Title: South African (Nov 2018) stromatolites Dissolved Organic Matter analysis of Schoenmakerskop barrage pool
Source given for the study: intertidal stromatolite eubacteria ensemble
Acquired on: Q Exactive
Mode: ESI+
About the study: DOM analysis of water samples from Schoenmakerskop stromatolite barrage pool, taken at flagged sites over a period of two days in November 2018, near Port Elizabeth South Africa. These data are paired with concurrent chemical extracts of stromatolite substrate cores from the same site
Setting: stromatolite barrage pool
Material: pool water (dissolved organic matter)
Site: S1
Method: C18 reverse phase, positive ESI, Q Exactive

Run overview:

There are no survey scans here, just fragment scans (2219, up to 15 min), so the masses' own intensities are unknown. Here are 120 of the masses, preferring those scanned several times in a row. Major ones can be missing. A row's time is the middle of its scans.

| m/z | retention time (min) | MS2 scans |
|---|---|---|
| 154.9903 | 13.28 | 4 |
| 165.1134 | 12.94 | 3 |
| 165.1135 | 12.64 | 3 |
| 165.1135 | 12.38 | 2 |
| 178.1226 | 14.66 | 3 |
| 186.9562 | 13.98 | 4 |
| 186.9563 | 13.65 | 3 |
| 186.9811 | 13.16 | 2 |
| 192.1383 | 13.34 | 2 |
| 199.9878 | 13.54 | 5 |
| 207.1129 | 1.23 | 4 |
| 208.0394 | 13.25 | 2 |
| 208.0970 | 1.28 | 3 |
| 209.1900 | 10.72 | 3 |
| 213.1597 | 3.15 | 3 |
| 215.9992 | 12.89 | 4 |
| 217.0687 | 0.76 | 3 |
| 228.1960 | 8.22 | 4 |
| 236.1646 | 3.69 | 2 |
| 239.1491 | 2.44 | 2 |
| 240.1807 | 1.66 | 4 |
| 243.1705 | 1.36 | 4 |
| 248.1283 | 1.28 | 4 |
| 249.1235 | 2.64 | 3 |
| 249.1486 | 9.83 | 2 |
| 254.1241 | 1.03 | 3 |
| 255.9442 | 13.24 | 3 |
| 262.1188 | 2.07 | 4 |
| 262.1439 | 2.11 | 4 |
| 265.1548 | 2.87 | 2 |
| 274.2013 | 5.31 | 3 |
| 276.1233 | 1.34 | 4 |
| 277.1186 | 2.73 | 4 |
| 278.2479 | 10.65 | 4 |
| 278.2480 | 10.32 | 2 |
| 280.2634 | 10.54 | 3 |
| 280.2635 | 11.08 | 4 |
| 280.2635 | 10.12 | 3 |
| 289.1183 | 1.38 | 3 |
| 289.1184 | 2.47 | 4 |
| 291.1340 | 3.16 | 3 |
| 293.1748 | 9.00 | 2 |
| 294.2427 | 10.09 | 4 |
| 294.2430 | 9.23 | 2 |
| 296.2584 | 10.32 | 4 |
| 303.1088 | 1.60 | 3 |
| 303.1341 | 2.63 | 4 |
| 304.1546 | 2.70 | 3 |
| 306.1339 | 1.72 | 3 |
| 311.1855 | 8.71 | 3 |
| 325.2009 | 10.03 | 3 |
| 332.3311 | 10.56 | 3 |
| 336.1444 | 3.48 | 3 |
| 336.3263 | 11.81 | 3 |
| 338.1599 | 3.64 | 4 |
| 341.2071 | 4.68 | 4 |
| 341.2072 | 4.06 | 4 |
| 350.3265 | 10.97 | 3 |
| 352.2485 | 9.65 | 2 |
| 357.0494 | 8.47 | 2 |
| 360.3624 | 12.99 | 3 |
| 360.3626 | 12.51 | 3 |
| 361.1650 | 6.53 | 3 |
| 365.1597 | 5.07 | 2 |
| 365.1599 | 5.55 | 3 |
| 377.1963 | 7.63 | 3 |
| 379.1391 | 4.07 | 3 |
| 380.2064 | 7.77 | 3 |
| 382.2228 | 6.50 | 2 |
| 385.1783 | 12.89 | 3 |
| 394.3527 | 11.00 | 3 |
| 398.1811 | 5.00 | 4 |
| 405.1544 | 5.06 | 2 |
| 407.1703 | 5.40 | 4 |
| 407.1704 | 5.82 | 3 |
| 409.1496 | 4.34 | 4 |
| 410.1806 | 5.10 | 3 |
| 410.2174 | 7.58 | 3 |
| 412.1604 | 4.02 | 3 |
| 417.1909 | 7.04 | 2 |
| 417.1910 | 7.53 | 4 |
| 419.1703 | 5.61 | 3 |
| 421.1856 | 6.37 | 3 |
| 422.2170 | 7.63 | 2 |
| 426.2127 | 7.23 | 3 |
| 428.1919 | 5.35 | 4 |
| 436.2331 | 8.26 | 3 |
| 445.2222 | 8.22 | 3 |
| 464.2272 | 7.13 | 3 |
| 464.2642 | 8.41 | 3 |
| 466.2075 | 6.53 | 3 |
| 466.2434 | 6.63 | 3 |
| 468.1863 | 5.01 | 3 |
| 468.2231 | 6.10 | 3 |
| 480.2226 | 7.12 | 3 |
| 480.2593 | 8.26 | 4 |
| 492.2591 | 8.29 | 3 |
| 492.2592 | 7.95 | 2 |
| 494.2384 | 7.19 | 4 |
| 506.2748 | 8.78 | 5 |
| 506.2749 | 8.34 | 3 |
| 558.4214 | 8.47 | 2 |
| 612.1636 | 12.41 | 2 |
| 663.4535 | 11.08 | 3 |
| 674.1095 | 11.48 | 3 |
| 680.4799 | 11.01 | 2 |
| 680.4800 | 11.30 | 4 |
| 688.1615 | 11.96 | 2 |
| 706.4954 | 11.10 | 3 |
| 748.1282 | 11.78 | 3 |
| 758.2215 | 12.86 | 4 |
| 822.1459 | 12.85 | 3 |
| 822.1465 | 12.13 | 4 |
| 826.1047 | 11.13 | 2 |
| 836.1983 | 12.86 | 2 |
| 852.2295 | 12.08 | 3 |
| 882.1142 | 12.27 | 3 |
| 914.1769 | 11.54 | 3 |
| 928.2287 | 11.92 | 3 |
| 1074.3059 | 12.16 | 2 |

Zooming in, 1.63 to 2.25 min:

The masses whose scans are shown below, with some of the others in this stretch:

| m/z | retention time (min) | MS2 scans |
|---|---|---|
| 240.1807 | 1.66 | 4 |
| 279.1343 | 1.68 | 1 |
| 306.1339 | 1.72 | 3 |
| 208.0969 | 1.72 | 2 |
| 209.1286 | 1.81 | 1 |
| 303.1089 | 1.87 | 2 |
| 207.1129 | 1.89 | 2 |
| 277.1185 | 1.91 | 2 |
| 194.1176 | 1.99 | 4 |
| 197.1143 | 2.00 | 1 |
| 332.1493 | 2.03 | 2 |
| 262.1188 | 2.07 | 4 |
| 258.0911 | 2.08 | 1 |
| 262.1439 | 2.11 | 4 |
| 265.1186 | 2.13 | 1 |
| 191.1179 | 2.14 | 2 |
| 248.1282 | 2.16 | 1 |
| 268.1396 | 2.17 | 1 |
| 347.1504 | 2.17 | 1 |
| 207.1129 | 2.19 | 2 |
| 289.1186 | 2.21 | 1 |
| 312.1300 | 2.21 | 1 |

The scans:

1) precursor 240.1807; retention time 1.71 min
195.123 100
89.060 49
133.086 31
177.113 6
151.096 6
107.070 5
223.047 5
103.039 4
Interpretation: C10H26NO5+; most likely C10H22O5 as [M+NH4]+. No structure assigned. Class: Organooxygen compounds.
Candidates for C10H22O5 [M+NH4]+, with the chance of each: 3,6,9,12-Tetraoxatetradecan-1-ol, CCOCCOCCOCCOCCO: 0.43; other: 0.57
Annotated peaks: m/z 195.123 C8H19O5+ (C2H7N lost); m/z 177.113 C8H17O4+; m/z 151.096 C6H15O4+ (C4H11NO lost); m/z 107.070 C4H11O3+ (C6H15NO2 lost); m/z 103.039 C4H7O3+; m/z 89.060 C4H9O2+

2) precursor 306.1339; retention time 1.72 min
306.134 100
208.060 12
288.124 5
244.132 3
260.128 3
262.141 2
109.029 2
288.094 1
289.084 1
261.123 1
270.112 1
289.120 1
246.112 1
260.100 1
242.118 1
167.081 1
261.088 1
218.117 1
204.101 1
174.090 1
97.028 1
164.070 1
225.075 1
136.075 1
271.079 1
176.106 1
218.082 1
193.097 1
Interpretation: C16H20NO5+; most likely C16H19NO5 as [M+H]+. No structure assigned.
Candidates for C16H19NO5 [M+H]+, with the chance of each: CCCCC1(O)CC(=O)OCc2c1cc1n(c2=O)CCC1=O: 0.18; other: 0.82
Annotated peaks: m/z 306.134 C16H20NO5+ (precursor); m/z 270.112 C16H16NO3+ (2 H2O lost); m/z 260.128 C15H18NO3+ (CH2O2 lost); m/z 246.112 C14H16NO3+ (C2H4O2 lost); m/z 244.132 C15H18NO2+ (CH2O3 lost); m/z 242.118 C15H16NO2+ (CH2O2 + H2O lost); m/z 225.075 C11H13O5+ (C5H7N lost); m/z 218.117 C13H16NO2+ (C3H4O3 lost); m/z 218.082 C12H12NO3+ (C4H8O2 lost); m/z 208.060 C10H10NO4+ (C6H10O lost); m/z 176.106 C11H14NO+ (C5H6O4 lost); m/z 174.090 C11H12NO+ (C5H8O4 lost); m/z 164.070 C9H10NO2+ (C7H10O3 lost); m/z 136.075 C8H10NO+ (C8H10O4 lost); m/z 109.029 C6H5O2+ (C10H15NO3 lost); m/z 97.028 C5H5O2+

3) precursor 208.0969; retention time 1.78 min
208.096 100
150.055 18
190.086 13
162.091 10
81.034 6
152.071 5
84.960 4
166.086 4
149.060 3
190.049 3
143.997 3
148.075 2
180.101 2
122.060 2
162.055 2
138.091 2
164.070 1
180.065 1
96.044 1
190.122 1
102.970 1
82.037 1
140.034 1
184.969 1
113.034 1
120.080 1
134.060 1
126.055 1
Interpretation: Ion formula C11H14NO3+; adduct and structure open.
Annotated peaks: m/z 208.096 C11H14NO3+ (precursor); m/z 190.086 C11H12NO2+ (H2O lost); m/z 180.065 C9H10NO3+ (C2H4 lost); m/z 166.086 C9H12NO2+ (C2H2O lost); m/z 164.070 C9H10NO2+ (C2H4O lost); m/z 162.091 C10H12NO+ (CH2O2 lost); m/z 162.055 C9H8NO2+ (C2H6O lost); m/z 152.071 C8H10NO2+ (C3H4O lost); m/z 150.055 C8H8NO2+ (C3H6O lost); m/z 149.060 C9H9O2+ (C2H5NO lost); m/z 148.075 C9H10NO+ (C2H4O2 lost); m/z 140.034 C6H6NO3+ (C5H8 lost); m/z 138.091 C8H12NO+ (C3H2O2 lost); m/z 134.060 C8H8NO+ (C3H6O2 lost); m/z 126.055 C6H8NO2+ (C5H6O lost); m/z 122.060 C7H8NO+ (C4H6O2 lost); m/z 120.080 C8H10N+ (C3H4O3 lost); m/z 96.044 C5H6NO+ (C6H8O2 lost); m/z 81.034 C5H5O+ (C6H9NO2 lost)

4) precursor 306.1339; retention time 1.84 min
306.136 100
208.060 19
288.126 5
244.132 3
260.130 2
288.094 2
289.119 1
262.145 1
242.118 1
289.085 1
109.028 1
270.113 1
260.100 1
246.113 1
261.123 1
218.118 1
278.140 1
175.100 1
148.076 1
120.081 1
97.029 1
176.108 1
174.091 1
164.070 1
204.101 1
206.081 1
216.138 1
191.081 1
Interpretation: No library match. Tentative formulas, best first: C16H20NO5+ 0.90. If right, neutral C16H19NO5, [M+H]+. If C16H20NO5+: fragments: 270.113 C16H16NO3+, 262.145 C15H20NO3+, 246.113 C14H16NO3+, 242.118 C15H16NO2+, 218.118 C13H16NO2+, 208.060 C10H10NO4+, 109.028 C6H5O2+.

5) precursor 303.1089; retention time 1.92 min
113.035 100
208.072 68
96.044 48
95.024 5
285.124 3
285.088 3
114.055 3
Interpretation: Formula only (level 4): C14H14N4O4, [M+H]+.
Annotated peaks: m/z 208.072 C9H10N3O3+ (C5H5NO lost); m/z 113.035 C4H5N2O2+ (C10H10N2O2 lost); m/z 96.044 C5H6NO+; m/z 95.024 C4H3N2O+

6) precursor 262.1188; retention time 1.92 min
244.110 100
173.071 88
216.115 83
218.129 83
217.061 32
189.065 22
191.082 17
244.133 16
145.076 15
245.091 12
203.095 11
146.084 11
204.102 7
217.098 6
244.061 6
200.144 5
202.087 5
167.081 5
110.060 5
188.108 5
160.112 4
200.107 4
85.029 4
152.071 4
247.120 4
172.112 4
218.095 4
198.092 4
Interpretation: C13H16N3O3+; most likely C13H15N3O3 as [M+H]+. No structure assigned.
Annotated peaks: m/z 245.091 C13H13N2O3+ (NH3 lost); m/z 218.129 C12H16N3O+ (CO2 lost); m/z 217.098 C12H13N2O2+ (CH3NO lost); m/z 217.061 C11H9N2O3+ (C2H7N lost); m/z 204.102 C12H14NO2+ (CH2N2O lost); m/z 203.095 C12H13NO2+•; m/z 202.087 C12H12NO2+ (CH4N2O lost); m/z 191.082 C10H11N2O2+ (C3H5NO lost); m/z 189.065 C10H9N2O2+ (C3H7NO lost); m/z 188.108 C12H14NO+ (CH2N2O2 lost); m/z 173.071 C10H9N2O+ (C3H7NO2 lost); m/z 167.081 C8H11N2O2+ (C5H5NO lost); m/z 160.112 C11H14N+ (C2H2N2O3 lost); m/z 152.071 C8H10NO2+ (C5H6N2O lost); m/z 146.084 C9H10N2+•; m/z 145.076 C9H9N2+ (C4H7NO3 lost); m/z 110.060 C6H8NO+ (C7H8N2O2 lost); m/z 85.029 C4H5O2+ (C9H11N3O lost)

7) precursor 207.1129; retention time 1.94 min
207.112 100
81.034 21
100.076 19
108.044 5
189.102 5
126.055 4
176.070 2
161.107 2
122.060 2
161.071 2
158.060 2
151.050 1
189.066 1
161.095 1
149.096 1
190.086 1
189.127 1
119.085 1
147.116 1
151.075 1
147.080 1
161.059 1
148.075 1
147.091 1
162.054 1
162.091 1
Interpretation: Ion formula C11H15N2O2+; adduct and structure open.
Annotated peaks: m/z 207.112 C11H15N2O2+ (precursor); m/z 190.086 C11H12NO2+ (NH3 lost); m/z 189.102 C11H13N2O+ (H2O lost); m/z 176.070 C10H10NO2+ (CH5N lost); m/z 161.107 C10H13N2+ (CH2O2 lost); m/z 161.071 C9H9N2O+ (C2H6O lost); m/z 158.060 C10H8NO+; m/z 151.050 C7H7N2O2+ (C4H8 lost); m/z 149.096 C10H13O+ (CH2N2O lost); m/z 126.055 C6H8NO2+ (C5H7N lost); m/z 122.060 C7H8NO+ (C4H7NO lost); m/z 119.085 C9H11+ (C2H4N2O2 lost); m/z 108.044 C6H6NO+ (C5H9NO lost); m/z 100.076 C5H10NO+ (C6H5NO lost); m/z 81.034 C5H5O+ (C6H10N2O lost)

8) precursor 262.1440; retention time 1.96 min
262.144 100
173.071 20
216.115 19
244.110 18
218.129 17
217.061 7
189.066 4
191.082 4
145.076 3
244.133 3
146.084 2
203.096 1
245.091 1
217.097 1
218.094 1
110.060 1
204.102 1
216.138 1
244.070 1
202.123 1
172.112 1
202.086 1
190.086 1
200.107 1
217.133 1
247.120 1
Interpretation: Tentative composition C15H20NO3+.

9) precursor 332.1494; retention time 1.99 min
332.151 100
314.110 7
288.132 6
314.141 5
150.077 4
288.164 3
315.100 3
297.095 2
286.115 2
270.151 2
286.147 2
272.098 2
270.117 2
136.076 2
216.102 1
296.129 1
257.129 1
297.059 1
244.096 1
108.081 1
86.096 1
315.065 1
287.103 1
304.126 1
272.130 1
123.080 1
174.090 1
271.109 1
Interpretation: Tentative composition C18H22NO5+. This scan alone may not settle the call.

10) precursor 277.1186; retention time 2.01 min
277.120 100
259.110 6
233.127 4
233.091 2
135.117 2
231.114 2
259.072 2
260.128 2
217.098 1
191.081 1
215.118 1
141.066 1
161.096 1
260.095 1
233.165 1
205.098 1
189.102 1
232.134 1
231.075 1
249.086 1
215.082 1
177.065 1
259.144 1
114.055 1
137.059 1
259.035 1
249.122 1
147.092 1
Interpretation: Tentative composition C14H17N2O4+. This scan alone may not settle the call.

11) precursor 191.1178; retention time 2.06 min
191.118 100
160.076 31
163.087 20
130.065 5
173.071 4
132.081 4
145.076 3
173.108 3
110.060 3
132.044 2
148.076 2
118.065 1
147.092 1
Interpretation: Formula C11H14N2O, ion [M+H]+. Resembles alline (c12ccccc1C1(O)CCN(C)C1N2) but not peak for peak; possibly an isomer. Class: Organoheterocyclic compounds > Indoles and derivatives.
Annotated peaks: m/z 191.118 C11H15N2O+ (precursor); m/z 173.108 C11H13N2+ (H2O lost); m/z 160.076 C10H10NO+ (CH5N lost); m/z 148.076 C9H10NO+ (C2H5N lost); m/z 132.081 C9H10N+ (C2H5NO lost); m/z 132.044 C8H6NO+ (C3H9N lost); m/z 130.065 C9H8N+ (C2H7NO lost); m/z 118.065 C8H8N+ (C3H7NO lost)

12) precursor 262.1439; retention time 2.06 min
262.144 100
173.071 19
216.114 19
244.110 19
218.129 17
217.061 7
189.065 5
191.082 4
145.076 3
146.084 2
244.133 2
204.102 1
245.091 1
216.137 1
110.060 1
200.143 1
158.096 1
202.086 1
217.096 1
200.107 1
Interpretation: Tentative composition C15H20NO3+.

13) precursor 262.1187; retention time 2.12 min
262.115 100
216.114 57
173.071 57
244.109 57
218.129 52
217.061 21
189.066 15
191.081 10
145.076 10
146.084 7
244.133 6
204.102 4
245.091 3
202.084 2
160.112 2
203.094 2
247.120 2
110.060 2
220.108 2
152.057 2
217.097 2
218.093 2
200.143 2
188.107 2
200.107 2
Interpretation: C13H16N3O3+; most likely C13H15N3O3 as [M+H]+. No structure assigned.
Annotated peaks: m/z 218.129 C12H16N3O+ (CO2 lost); m/z 217.061 C11H9N2O3+ (C2H7N lost); m/z 204.102 C12H14NO2+ (CH2N2O lost); m/z 191.081 C10H11N2O2+ (C3H5NO lost); m/z 189.066 C10H9N2O2+ (C3H7NO lost); m/z 173.071 C10H9N2O+ (C3H7NO2 lost); m/z 146.084 C9H10N2+•; m/z 145.076 C9H9N2+ (C4H7NO3 lost)

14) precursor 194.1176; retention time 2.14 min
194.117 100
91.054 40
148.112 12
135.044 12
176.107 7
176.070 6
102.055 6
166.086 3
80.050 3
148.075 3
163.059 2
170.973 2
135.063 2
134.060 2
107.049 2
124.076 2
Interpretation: C11H16NO2+; most likely C11H15NO2 as [M+H]+. No structure assigned.
Annotated peaks: m/z 194.117 C11H16NO2+ (precursor); m/z 176.107 C11H14NO+ (H2O lost); m/z 166.086 C9H12NO2+ (C2H4 lost); m/z 148.112 C10H14N+ (CH2O2 lost); m/z 148.075 C9H10NO+ (C2H6O lost); m/z 135.044 C8H7O2+ (C3H9N lost); m/z 134.060 C8H8NO+ (C3H8O lost); m/z 102.055 C4H8NO2+ (C7H8 lost); m/z 91.054 C7H7+ (C4H9NO2 lost); m/z 80.050 C5H6N+ (C6H10O2 lost)

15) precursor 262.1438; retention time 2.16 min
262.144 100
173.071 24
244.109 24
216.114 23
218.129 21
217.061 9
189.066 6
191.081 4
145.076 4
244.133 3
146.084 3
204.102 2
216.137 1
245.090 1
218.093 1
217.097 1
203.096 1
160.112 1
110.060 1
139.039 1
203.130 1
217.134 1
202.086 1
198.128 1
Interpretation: Tentative composition C15H20NO3+.

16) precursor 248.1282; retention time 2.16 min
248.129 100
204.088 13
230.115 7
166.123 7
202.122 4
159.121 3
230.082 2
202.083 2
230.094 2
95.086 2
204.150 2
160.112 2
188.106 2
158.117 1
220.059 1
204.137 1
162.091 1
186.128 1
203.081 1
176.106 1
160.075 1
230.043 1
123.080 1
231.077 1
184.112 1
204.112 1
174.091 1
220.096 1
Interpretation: Tentative composition C14H18NO3+.

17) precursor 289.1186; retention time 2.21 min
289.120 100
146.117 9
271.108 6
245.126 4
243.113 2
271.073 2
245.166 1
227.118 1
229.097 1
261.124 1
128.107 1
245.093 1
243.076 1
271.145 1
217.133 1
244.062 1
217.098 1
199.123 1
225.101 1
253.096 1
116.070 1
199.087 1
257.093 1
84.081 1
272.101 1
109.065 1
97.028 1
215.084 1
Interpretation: C15H17N2O4+; most likely C15H16N2O4 as [M+H]+. No structure assigned.

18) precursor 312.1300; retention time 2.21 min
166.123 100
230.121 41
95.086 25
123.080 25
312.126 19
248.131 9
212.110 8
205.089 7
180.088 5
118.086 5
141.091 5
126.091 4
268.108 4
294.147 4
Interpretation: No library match. Tentative formulas, best first: C12H26NO4S2+ 0.14. Low-mass fragments fit 166.123 C10H16NO+, 123.080 C8H11O+, 95.086 C7H11+.

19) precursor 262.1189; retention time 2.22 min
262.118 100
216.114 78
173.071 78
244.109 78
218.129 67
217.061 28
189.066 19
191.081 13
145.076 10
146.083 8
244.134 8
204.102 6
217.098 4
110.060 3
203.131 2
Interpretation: C13H16N3O3+; most likely C13H15N3O3 as [M+H]+. No structure assigned.
Annotated peaks: m/z 262.118 C13H16N3O3+ (precursor); m/z 218.129 C12H16N3O+ (CO2 lost); m/z 217.098 C12H13N2O2+ (CH3NO lost); m/z 217.061 C11H9N2O3+ (C2H7N lost); m/z 216.114 C12H14N3O+ (CH2O2 lost); m/z 204.102 C12H14NO2+ (CH2N2O lost); m/z 191.081 C10H11N2O2+ (C3H5NO lost); m/z 189.066 C10H9N2O2+ (C3H7NO lost); m/z 173.071 C10H9N2O+ (C3H7NO2 lost); m/z 146.083 C9H10N2+•; m/z 145.076 C9H9N2+ (C4H7NO3 lost)

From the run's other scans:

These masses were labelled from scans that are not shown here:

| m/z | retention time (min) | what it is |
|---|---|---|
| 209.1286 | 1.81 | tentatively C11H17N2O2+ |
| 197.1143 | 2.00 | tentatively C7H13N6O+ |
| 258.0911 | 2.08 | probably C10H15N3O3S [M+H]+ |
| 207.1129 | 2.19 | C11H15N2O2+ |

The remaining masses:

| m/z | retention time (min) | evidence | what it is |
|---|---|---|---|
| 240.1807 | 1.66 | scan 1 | probably C10H22O5 [M+NH4]+ |
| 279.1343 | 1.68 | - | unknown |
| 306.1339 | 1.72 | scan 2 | probably C16H19NO5 [M+H]+ |
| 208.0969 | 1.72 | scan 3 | C11H14NO3+ |
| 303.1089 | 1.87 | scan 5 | probably C14H14N4O4 [M+H]+ |
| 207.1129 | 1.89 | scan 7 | C11H15N2O2+ |
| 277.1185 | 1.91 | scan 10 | tentatively C14H17N2O4+ |
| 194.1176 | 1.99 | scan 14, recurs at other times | probably C11H15NO2 [M+H]+ (perhaps background, or a peak's tail) |
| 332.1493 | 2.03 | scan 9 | tentatively C18H22NO5+ |
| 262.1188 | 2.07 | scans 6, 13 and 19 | probably C13H15N3O3 [M+H]+ |
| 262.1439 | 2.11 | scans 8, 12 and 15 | tentatively C15H20NO3+ |
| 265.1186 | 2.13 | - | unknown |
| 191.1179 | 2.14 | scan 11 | tentatively alline or an isomer, C11H14N2O [M+H]+ |
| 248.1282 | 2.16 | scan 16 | tentatively C14H18NO3+ |
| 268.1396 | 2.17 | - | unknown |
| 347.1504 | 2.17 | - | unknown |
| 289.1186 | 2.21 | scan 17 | probably C15H16N2O4 [M+H]+ |
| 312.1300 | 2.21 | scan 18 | unknown |